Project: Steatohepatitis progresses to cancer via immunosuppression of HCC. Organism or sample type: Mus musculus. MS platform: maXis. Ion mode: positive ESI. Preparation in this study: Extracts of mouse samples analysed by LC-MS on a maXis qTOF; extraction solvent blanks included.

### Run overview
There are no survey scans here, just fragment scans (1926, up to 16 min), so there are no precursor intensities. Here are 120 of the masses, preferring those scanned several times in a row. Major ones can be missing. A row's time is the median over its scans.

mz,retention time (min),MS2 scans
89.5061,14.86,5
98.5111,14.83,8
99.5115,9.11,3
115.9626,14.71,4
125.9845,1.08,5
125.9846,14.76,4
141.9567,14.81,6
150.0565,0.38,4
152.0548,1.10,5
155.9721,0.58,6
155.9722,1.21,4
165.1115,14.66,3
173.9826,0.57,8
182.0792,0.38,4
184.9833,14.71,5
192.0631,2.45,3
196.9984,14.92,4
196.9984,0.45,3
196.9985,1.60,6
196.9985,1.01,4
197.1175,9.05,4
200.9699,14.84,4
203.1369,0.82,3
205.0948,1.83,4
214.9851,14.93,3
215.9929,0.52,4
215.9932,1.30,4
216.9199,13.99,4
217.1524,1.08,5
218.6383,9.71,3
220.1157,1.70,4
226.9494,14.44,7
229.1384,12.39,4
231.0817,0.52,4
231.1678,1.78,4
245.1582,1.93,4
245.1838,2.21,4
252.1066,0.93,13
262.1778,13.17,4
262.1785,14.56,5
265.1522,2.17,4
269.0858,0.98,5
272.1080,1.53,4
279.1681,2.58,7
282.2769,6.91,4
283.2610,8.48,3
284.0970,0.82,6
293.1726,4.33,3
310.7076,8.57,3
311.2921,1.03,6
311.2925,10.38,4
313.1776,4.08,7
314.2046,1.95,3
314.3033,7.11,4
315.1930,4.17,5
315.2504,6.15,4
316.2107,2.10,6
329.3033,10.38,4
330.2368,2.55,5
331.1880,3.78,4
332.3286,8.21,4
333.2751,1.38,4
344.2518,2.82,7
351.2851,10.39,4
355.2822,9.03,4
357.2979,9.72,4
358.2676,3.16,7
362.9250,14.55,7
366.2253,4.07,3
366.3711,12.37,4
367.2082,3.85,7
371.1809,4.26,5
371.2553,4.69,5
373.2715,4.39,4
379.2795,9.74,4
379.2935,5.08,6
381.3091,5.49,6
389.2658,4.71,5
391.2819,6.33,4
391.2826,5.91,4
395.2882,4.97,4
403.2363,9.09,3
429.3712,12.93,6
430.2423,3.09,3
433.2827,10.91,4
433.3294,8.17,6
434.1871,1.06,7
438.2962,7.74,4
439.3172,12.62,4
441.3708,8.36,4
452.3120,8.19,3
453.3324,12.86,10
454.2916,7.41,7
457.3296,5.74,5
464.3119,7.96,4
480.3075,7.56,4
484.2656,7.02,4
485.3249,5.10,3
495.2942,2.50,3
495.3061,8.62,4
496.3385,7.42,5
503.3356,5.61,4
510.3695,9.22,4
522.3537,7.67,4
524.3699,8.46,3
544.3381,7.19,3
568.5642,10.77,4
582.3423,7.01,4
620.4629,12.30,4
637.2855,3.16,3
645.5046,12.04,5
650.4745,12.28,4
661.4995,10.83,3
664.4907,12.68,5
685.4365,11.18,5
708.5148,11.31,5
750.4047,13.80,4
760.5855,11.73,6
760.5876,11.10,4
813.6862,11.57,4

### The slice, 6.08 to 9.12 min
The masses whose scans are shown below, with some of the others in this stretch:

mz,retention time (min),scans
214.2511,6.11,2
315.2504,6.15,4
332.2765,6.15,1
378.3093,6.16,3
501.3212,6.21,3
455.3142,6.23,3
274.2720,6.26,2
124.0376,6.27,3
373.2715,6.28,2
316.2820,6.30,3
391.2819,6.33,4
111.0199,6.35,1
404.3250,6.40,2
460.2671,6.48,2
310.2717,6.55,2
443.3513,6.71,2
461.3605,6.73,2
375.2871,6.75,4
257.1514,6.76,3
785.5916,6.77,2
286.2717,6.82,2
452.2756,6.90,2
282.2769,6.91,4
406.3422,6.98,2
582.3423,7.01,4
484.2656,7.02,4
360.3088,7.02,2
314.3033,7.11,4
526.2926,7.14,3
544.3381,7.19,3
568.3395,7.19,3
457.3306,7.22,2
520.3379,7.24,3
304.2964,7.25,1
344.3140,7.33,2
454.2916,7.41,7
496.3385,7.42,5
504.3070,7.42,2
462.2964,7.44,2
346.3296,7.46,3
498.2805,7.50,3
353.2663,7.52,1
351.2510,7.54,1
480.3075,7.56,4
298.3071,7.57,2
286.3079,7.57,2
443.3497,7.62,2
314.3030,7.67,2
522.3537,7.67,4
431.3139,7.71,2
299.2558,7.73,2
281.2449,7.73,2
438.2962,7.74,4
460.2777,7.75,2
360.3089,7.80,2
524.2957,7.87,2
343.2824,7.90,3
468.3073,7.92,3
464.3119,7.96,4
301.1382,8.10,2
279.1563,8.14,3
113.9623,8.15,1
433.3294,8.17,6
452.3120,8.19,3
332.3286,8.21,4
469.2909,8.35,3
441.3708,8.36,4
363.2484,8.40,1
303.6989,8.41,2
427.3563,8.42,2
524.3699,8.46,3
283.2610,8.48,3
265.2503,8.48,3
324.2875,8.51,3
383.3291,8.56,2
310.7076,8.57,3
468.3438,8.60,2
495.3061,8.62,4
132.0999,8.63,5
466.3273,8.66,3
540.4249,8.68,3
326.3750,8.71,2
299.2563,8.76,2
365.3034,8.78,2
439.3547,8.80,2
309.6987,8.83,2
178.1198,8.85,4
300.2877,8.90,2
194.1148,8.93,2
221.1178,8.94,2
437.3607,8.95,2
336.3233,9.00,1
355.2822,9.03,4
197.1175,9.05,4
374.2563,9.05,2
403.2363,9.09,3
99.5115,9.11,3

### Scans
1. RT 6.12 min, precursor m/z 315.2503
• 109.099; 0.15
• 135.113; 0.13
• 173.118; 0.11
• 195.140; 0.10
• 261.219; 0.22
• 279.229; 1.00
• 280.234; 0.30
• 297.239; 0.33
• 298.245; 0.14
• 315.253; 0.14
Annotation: Tentative composition C18H35O4+. A better scan would help confirm this.
Peak formulas, by exact mass:
- 173.118 = C9H17O3+
- 261.219 = C18H29O+ loss of 3 H2O
- 279.229 = C18H31O2+ loss of 2 H2O
- 315.253 = C18H35O4+ precursor

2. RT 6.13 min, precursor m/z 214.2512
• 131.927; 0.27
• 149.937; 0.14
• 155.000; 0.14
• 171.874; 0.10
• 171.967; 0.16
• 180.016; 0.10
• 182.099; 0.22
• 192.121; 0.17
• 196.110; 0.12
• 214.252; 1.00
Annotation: Tentative composition C14H32N+. A better scan would help confirm this.

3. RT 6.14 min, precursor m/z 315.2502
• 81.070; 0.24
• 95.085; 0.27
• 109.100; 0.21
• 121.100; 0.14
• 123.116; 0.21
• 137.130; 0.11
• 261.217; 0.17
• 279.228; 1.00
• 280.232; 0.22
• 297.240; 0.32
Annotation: Composition C18H35O4+; not identified further. A better scan would help confirm this.

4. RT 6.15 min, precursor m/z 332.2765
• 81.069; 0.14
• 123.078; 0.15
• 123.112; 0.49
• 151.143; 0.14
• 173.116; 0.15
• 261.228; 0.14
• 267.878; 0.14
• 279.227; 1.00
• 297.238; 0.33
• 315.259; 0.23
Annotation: Tentative composition C18H38NO4+. A better scan would help confirm this. Some main peaks are unassigned, so the spectrum may be mixed.

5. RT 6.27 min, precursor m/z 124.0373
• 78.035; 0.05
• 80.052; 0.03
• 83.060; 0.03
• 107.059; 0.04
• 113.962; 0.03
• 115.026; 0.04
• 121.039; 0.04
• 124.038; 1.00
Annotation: Reads as inorganic or metal-containing ion. A better scan would help confirm this.

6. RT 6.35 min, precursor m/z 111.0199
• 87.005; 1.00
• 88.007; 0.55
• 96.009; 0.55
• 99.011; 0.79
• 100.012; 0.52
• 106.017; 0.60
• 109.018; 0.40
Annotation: Tentative composition C2H8O3P+. A better scan would help confirm this. Some main peaks are unassigned, so the spectrum may be mixed.

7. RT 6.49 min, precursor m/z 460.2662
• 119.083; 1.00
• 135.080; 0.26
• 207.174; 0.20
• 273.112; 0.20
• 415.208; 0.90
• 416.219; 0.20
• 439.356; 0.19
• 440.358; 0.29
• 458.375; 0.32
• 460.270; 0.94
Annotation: Precursor loses C2H7N to 415.208.

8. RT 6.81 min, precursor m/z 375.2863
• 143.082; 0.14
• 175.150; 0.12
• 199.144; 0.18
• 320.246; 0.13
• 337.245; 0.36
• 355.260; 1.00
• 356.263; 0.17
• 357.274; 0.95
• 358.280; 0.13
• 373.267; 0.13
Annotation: Composition C24H39O3+; not identified further. A better scan would help confirm this.

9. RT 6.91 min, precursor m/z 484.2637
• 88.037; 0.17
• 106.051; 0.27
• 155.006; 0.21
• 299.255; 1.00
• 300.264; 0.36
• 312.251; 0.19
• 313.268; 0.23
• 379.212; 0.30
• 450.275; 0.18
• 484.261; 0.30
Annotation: Tentatively the lipid LPS 15:0 (C21H42NO9P, [M+H]+). A better scan would help confirm this.
Peak formulas, by exact mass:
- 106.051 = C3H8NO3+
- 299.255 = C18H35O3+
- 312.251 = C18H34NO3+
- 379.212 = C21H31O6+
- 484.261 = C21H43NO9P+ precursor

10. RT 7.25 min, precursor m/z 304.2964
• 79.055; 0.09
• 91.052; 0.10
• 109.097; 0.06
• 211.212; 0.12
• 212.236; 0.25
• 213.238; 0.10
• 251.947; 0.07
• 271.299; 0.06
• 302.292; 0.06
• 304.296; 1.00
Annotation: Tentative composition C21H38N+. A better scan would help confirm this.

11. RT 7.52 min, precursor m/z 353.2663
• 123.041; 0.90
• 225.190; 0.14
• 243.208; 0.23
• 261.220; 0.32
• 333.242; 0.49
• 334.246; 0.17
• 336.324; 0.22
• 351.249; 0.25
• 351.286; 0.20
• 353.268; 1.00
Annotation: Composition C21H37O4+; not identified further. A better scan would help confirm this.

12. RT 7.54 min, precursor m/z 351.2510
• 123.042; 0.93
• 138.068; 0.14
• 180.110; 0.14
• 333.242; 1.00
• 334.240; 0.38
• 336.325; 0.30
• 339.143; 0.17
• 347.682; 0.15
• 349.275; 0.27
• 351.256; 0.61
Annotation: Tentative composition C21H35O4+. A better scan would help confirm this. Some main peaks are unassigned, so the spectrum may be mixed.

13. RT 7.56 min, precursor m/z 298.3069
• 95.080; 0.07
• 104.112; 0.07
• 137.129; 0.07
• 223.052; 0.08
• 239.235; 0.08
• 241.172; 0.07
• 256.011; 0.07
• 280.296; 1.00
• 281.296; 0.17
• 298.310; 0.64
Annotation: Tentative composition C19H40NO+. A better scan would help confirm this.

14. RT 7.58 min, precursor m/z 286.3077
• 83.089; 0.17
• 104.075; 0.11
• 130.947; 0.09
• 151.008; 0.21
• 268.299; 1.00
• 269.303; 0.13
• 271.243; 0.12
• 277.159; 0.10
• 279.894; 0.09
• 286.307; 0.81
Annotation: Probably SPB 18:0;O, C18H39NO, as [M+H]+. A better scan would help confirm this.
Peak formulas, by exact mass:
- 268.299 = C18H38N+ loss of H2O
- 286.307 = C18H40NO+ precursor

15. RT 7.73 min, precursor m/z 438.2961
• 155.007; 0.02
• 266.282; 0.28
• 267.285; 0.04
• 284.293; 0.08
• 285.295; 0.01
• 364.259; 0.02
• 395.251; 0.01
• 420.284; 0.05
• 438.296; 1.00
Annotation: C21H44NO6P, [M+H]+: LPE O-16:1 or an isomer (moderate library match).
Peak formulas, by exact mass:
- 266.282 = C18H36N+
- 284.293 = C18H38NO+
- 364.259 = C18H39NO4P+ loss of C3H6O2
- 420.284 = C21H43NO5P+ loss of H2O
- 438.296 = C21H45NO6P+ precursor

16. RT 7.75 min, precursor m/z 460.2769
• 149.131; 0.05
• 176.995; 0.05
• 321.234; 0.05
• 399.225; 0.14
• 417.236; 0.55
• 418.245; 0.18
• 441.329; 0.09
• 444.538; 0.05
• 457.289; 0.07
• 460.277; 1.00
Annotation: Appears at about the same time as scan 15, and together they fit one molecule, C21H44NO6P, as [M+H]+ there and [M+Na]+ here. Tentatively the lipid LPE O-16:1 (C21H44NO6P, [M+Na]+). A better scan would help confirm this.
Peak formulas, by exact mass:
- 399.225 = C19H37NaO5P+ loss of C2H7NO
- 417.236 = C19H39NaO6P+ loss of C2H5N
- 460.277 = C21H44NNaO6P+ precursor

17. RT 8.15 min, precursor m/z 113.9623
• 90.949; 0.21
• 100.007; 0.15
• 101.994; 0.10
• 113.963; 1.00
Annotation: Reads as iron adduct ion (FeC2H4NO+). A better scan would help confirm this.

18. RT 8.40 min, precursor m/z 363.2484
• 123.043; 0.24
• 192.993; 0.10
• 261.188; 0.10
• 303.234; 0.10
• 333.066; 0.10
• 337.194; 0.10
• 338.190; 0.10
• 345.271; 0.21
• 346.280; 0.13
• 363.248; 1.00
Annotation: Tentative composition C20H36NaO4+. A better scan would help confirm this.

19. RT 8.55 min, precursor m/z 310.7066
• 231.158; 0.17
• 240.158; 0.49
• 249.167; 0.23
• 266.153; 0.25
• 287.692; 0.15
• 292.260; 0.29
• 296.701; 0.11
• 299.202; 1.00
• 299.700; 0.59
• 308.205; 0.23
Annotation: No confident match or formula.

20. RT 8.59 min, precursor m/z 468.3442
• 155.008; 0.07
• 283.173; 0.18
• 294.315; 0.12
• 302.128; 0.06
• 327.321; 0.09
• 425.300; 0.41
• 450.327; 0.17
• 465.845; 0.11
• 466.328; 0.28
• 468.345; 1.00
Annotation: Composition C23H51NO6P+; not identified further. A better scan would help confirm this.

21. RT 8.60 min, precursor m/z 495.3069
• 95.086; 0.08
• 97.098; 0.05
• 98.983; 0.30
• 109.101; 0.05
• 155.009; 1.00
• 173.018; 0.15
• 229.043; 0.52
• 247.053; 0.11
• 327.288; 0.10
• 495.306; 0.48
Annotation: Probably LPG O-18:2, C24H47O8P, as [M+H]+.
Peak formulas, by exact mass:
- 95.086 = C7H11+
- 98.983 = H4O4P+
- 109.101 = C8H13+
- 155.009 = C3H8O5P+
- 327.288 = C20H39O3+
- 495.306 = C24H48O8P+ precursor

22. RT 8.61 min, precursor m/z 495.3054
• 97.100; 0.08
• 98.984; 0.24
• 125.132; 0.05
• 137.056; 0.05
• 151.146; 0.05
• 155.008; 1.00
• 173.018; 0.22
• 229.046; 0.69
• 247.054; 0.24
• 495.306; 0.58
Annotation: Composition C24H48O8P+; not identified further.

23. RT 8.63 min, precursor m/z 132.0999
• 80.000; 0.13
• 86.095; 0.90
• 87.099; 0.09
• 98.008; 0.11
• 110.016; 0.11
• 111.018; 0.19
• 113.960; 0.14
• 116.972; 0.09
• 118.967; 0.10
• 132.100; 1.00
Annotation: Precursor loses CH2O2 to 86.095. Low-mass fragments fit 86.095 C5H12N+. Often a marker: 86.095 (leucine or isoleucine immonium); isomers are possible.

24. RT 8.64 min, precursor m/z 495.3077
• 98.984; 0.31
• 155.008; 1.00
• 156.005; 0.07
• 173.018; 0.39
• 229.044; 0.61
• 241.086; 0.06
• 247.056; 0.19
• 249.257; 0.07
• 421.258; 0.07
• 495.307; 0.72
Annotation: Tentative composition C24H48O8P+. A better scan would help confirm this. Some main peaks are unassigned, so the spectrum may be mixed.

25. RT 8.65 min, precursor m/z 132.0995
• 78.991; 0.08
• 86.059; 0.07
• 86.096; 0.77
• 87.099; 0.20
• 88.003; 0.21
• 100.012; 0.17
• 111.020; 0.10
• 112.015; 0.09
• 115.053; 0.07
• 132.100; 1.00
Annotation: Low-mass fragments fit 86.059 C4H8NO+.

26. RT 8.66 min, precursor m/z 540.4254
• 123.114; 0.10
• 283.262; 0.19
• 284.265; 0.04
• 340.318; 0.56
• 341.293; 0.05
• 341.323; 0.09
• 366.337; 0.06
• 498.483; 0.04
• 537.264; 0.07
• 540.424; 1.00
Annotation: C31H58NO6+; most likely C31H57NO6 as [M+H]+. No structure assigned. Class: Fatty Acyls.
Peak formulas, by exact mass:
- 283.262 = C18H35O2+
- 340.318 = C21H42NO2+
- 366.337 = C23H44NO2+
- 540.424 = C31H58NO6+ precursor
Chance of each structure for C31H57NO6 [M+H]+:
- CCCCCCCCCCCCCCCC(=O)OCCN1C(C)(C)CC(OC(=O)CCC(=O)O)CC1(C)C (in silico) 23%
- something else 77%

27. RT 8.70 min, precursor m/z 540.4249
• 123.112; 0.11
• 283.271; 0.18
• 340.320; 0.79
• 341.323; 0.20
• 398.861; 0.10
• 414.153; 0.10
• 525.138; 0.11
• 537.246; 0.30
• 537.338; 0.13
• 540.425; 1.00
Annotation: Tentative composition C31H58NO6+.

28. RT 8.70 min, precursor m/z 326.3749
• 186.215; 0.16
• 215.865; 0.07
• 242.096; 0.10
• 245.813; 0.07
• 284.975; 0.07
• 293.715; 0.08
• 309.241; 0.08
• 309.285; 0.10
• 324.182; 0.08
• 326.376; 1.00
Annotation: Tentative composition C22H48N+. A better scan would help confirm this.

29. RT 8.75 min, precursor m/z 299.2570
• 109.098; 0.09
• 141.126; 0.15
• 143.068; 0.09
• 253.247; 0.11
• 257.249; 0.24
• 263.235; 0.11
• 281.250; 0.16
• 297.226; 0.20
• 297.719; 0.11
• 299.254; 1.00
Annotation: Tentative composition C18H35O3+.

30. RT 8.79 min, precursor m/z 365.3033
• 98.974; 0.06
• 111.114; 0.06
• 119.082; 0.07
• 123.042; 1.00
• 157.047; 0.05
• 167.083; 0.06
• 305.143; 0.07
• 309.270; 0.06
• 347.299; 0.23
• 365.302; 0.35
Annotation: Tentative composition C23H41O3+. A better scan would help confirm this. Some main peaks are unassigned, so the spectrum may be mixed.

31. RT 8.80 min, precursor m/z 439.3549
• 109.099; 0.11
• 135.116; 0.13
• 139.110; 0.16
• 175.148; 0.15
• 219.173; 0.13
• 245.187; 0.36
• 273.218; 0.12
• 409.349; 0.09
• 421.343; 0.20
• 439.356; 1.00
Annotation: Tentative composition C30H47O2+. A better scan would help confirm this.
Peak formulas, by exact mass:
- 135.116 = C10H15+
- 139.110 = C9H15O+
- 175.148 = C13H19+
- 219.173 = C15H23O+
- 273.218 = C19H29O+
- 409.349 = C29H45O+ loss of CH2O
- 421.343 = C30H45O+ loss of H2O
- 439.356 = C30H47O2+ precursor

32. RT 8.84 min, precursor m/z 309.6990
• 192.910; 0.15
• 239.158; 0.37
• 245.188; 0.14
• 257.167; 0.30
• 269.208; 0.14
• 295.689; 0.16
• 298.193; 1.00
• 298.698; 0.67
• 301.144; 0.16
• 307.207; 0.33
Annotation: No annotation.

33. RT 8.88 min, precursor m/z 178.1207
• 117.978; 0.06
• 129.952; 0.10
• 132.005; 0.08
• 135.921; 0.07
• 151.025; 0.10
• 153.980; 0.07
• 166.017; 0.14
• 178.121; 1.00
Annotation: Tentative composition C11H16NO+. A better scan would help confirm this.

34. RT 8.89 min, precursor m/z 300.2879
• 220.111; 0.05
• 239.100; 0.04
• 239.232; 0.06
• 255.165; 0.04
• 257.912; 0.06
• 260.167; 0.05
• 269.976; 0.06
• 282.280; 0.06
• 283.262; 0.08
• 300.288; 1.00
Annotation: Tentative composition C18H38NO2+.

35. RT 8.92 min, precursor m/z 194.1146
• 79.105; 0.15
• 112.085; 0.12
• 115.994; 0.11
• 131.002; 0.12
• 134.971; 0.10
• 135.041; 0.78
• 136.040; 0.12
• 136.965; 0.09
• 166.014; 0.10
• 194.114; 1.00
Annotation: Tentative composition C9H17NNaO2+. A better scan would help confirm this.

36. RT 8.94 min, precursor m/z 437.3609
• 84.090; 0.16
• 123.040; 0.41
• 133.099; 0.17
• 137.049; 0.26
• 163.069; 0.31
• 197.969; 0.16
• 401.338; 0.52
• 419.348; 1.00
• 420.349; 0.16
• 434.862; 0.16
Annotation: Composition C27H49O4+; not identified further. A better scan would help confirm this. Some main peaks are unassigned, so the spectrum may be mixed.

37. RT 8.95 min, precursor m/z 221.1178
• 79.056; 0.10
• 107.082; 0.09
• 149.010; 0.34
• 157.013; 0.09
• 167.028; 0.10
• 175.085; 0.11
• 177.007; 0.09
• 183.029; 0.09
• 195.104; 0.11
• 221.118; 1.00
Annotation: No confident match or formula.

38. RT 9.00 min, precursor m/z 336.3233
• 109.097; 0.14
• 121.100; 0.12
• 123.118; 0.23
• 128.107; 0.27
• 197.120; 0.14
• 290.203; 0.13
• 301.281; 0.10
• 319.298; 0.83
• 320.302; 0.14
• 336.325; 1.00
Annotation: Composition C22H42NO+; not identified further. A better scan would help confirm this.
Peak formulas, by exact mass:
- 121.100 = C9H13+
- 123.118 = C9H15+
- 128.107 = C7H14NO+
- 319.298 = C22H39O+ loss of NH3
- 336.325 = C22H42NO+ precursor

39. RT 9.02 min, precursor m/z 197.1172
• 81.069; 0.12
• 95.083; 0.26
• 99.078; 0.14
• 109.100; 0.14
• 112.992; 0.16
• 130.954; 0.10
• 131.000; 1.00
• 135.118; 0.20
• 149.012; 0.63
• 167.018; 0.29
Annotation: Tentative composition C11H17O3+. This spectrum alone may not be enough to confirm it. Some main peaks are unassigned, so the spectrum may be mixed.

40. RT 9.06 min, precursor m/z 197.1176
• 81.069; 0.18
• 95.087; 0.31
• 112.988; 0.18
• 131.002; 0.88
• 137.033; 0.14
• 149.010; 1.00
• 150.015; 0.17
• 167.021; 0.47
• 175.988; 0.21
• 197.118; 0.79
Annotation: Low-mass fragments fit 95.087 C7H11+.

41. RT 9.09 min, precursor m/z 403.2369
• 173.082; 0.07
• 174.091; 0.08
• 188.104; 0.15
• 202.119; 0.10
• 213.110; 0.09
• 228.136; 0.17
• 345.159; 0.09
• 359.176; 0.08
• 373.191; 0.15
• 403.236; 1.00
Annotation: Unknown.

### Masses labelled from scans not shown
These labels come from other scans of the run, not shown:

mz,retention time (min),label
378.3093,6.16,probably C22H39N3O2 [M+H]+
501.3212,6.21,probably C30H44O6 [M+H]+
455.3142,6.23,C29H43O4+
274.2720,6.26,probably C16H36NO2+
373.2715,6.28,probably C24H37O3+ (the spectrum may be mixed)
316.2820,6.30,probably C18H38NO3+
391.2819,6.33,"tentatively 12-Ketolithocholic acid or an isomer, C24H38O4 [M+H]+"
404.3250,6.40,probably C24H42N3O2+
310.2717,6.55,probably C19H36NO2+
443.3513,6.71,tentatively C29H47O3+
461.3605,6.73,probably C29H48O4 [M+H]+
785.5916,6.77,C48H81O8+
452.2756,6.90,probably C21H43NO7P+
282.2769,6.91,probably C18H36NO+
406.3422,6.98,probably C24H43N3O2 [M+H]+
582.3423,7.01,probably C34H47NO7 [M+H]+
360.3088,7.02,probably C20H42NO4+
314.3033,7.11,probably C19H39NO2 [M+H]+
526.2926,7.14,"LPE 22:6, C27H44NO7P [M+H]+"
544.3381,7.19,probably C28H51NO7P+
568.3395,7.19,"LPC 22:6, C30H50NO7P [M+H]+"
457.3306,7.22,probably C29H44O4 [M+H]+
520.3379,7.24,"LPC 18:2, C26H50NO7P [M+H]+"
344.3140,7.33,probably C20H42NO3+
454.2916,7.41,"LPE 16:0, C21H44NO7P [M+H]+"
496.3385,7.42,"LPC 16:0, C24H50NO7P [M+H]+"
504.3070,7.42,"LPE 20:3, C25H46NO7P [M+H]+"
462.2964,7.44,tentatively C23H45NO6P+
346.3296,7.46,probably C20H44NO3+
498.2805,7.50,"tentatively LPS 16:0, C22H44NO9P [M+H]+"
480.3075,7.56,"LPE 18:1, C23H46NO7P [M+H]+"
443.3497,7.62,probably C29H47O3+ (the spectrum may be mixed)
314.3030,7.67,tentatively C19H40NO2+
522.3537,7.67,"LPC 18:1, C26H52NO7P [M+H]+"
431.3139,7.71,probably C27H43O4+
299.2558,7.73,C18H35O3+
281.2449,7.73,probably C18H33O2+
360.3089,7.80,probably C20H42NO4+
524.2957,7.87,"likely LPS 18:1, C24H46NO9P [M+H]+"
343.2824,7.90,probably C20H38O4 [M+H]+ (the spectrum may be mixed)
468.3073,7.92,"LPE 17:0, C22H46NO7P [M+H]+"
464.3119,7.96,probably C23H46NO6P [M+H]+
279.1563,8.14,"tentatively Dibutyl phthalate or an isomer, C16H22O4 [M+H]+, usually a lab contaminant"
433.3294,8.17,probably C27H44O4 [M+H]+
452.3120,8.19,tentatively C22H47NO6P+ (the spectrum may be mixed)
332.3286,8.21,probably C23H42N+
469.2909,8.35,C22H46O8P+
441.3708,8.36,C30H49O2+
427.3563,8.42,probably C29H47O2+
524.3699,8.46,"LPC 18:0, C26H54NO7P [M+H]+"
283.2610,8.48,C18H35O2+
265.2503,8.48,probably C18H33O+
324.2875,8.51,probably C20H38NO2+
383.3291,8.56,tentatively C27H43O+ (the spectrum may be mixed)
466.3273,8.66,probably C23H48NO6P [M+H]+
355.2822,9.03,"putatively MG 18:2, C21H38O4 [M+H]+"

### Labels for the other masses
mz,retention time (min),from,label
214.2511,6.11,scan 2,tentatively C14H32N+
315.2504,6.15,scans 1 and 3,tentatively C18H35O4+
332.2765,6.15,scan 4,tentatively C18H38NO4+ (the spectrum may be mixed)
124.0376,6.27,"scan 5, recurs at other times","probably an inorganic or metal-containing ion (perhaps background, or a peak's tail)"
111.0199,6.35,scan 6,tentatively C2H8O3P+ (the spectrum may be mixed)
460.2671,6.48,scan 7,unknown
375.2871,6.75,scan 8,probably C24H39O3+
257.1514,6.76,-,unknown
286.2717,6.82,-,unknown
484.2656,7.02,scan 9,"tentatively LPS 15:0, C21H42NO9P [M+H]+"
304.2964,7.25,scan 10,tentatively C21H38N+
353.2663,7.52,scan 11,probably C21H37O4+
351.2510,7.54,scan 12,tentatively C21H35O4+ (the spectrum may be mixed)
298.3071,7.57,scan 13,tentatively C19H40NO+
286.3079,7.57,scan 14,"likely SPB 18:0;O, C18H39NO [M+H]+"
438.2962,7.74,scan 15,"tentatively LPE O-16:1 or an isomer, C21H44NO6P [M+H]+"
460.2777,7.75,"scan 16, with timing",probably [M+Na]+ of the molecule that gives 438.2962 (tentatively LPE O-16:1 or an isomer)
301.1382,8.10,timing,"probably [M+Na]+ of the molecule that gives 279.1563 (tentatively Dibutyl phthalate or an isomer), usually a lab contaminant"
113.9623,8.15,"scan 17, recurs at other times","probably an iron adduct ion (perhaps background, or a peak's tail)"
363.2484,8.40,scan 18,tentatively C20H36NaO4+
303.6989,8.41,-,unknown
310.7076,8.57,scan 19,unknown
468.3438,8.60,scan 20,probably C23H51NO6P+
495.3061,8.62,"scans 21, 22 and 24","likely LPG O-18:2, C24H47O8P [M+H]+"
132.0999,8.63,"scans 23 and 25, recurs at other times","unknown (perhaps background, or a peak's tail)"
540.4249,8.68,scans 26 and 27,probably C31H57NO6 [M+H]+
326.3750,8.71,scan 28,tentatively C22H48N+
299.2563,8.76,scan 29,tentatively C18H35O3+
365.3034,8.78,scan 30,tentatively C23H41O3+ (the spectrum may be mixed)
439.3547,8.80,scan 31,tentatively C30H47O2+
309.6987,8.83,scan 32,unknown
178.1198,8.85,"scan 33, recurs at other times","tentatively C11H16NO+ (perhaps background, or a peak's tail)"
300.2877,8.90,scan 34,tentatively C18H38NO2+
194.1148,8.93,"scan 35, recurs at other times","tentatively C9H17NNaO2+ (perhaps background, or a peak's tail)"
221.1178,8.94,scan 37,unknown
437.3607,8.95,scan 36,probably C27H49O4+ (the spectrum may be mixed)
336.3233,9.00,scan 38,probably C22H42NO+
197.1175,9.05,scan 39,tentatively C11H17O3+ (the spectrum may be mixed)
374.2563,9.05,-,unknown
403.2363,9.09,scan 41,unknown
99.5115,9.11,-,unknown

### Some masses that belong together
- At 7.74 min, 2 masses probably come from one molecule, tentatively LPE O-16:1 or an isomer (C21H44NO6P): 438.2962 [M+H]+ and 460.2777 [M+Na]+.
- At 8.14 min, 2 masses probably come from one molecule, tentatively Dibutyl phthalate or an isomer (C16H22O4), usually a lab contaminant: 279.1563 [M+H]+ and 301.1382 [M+Na]+.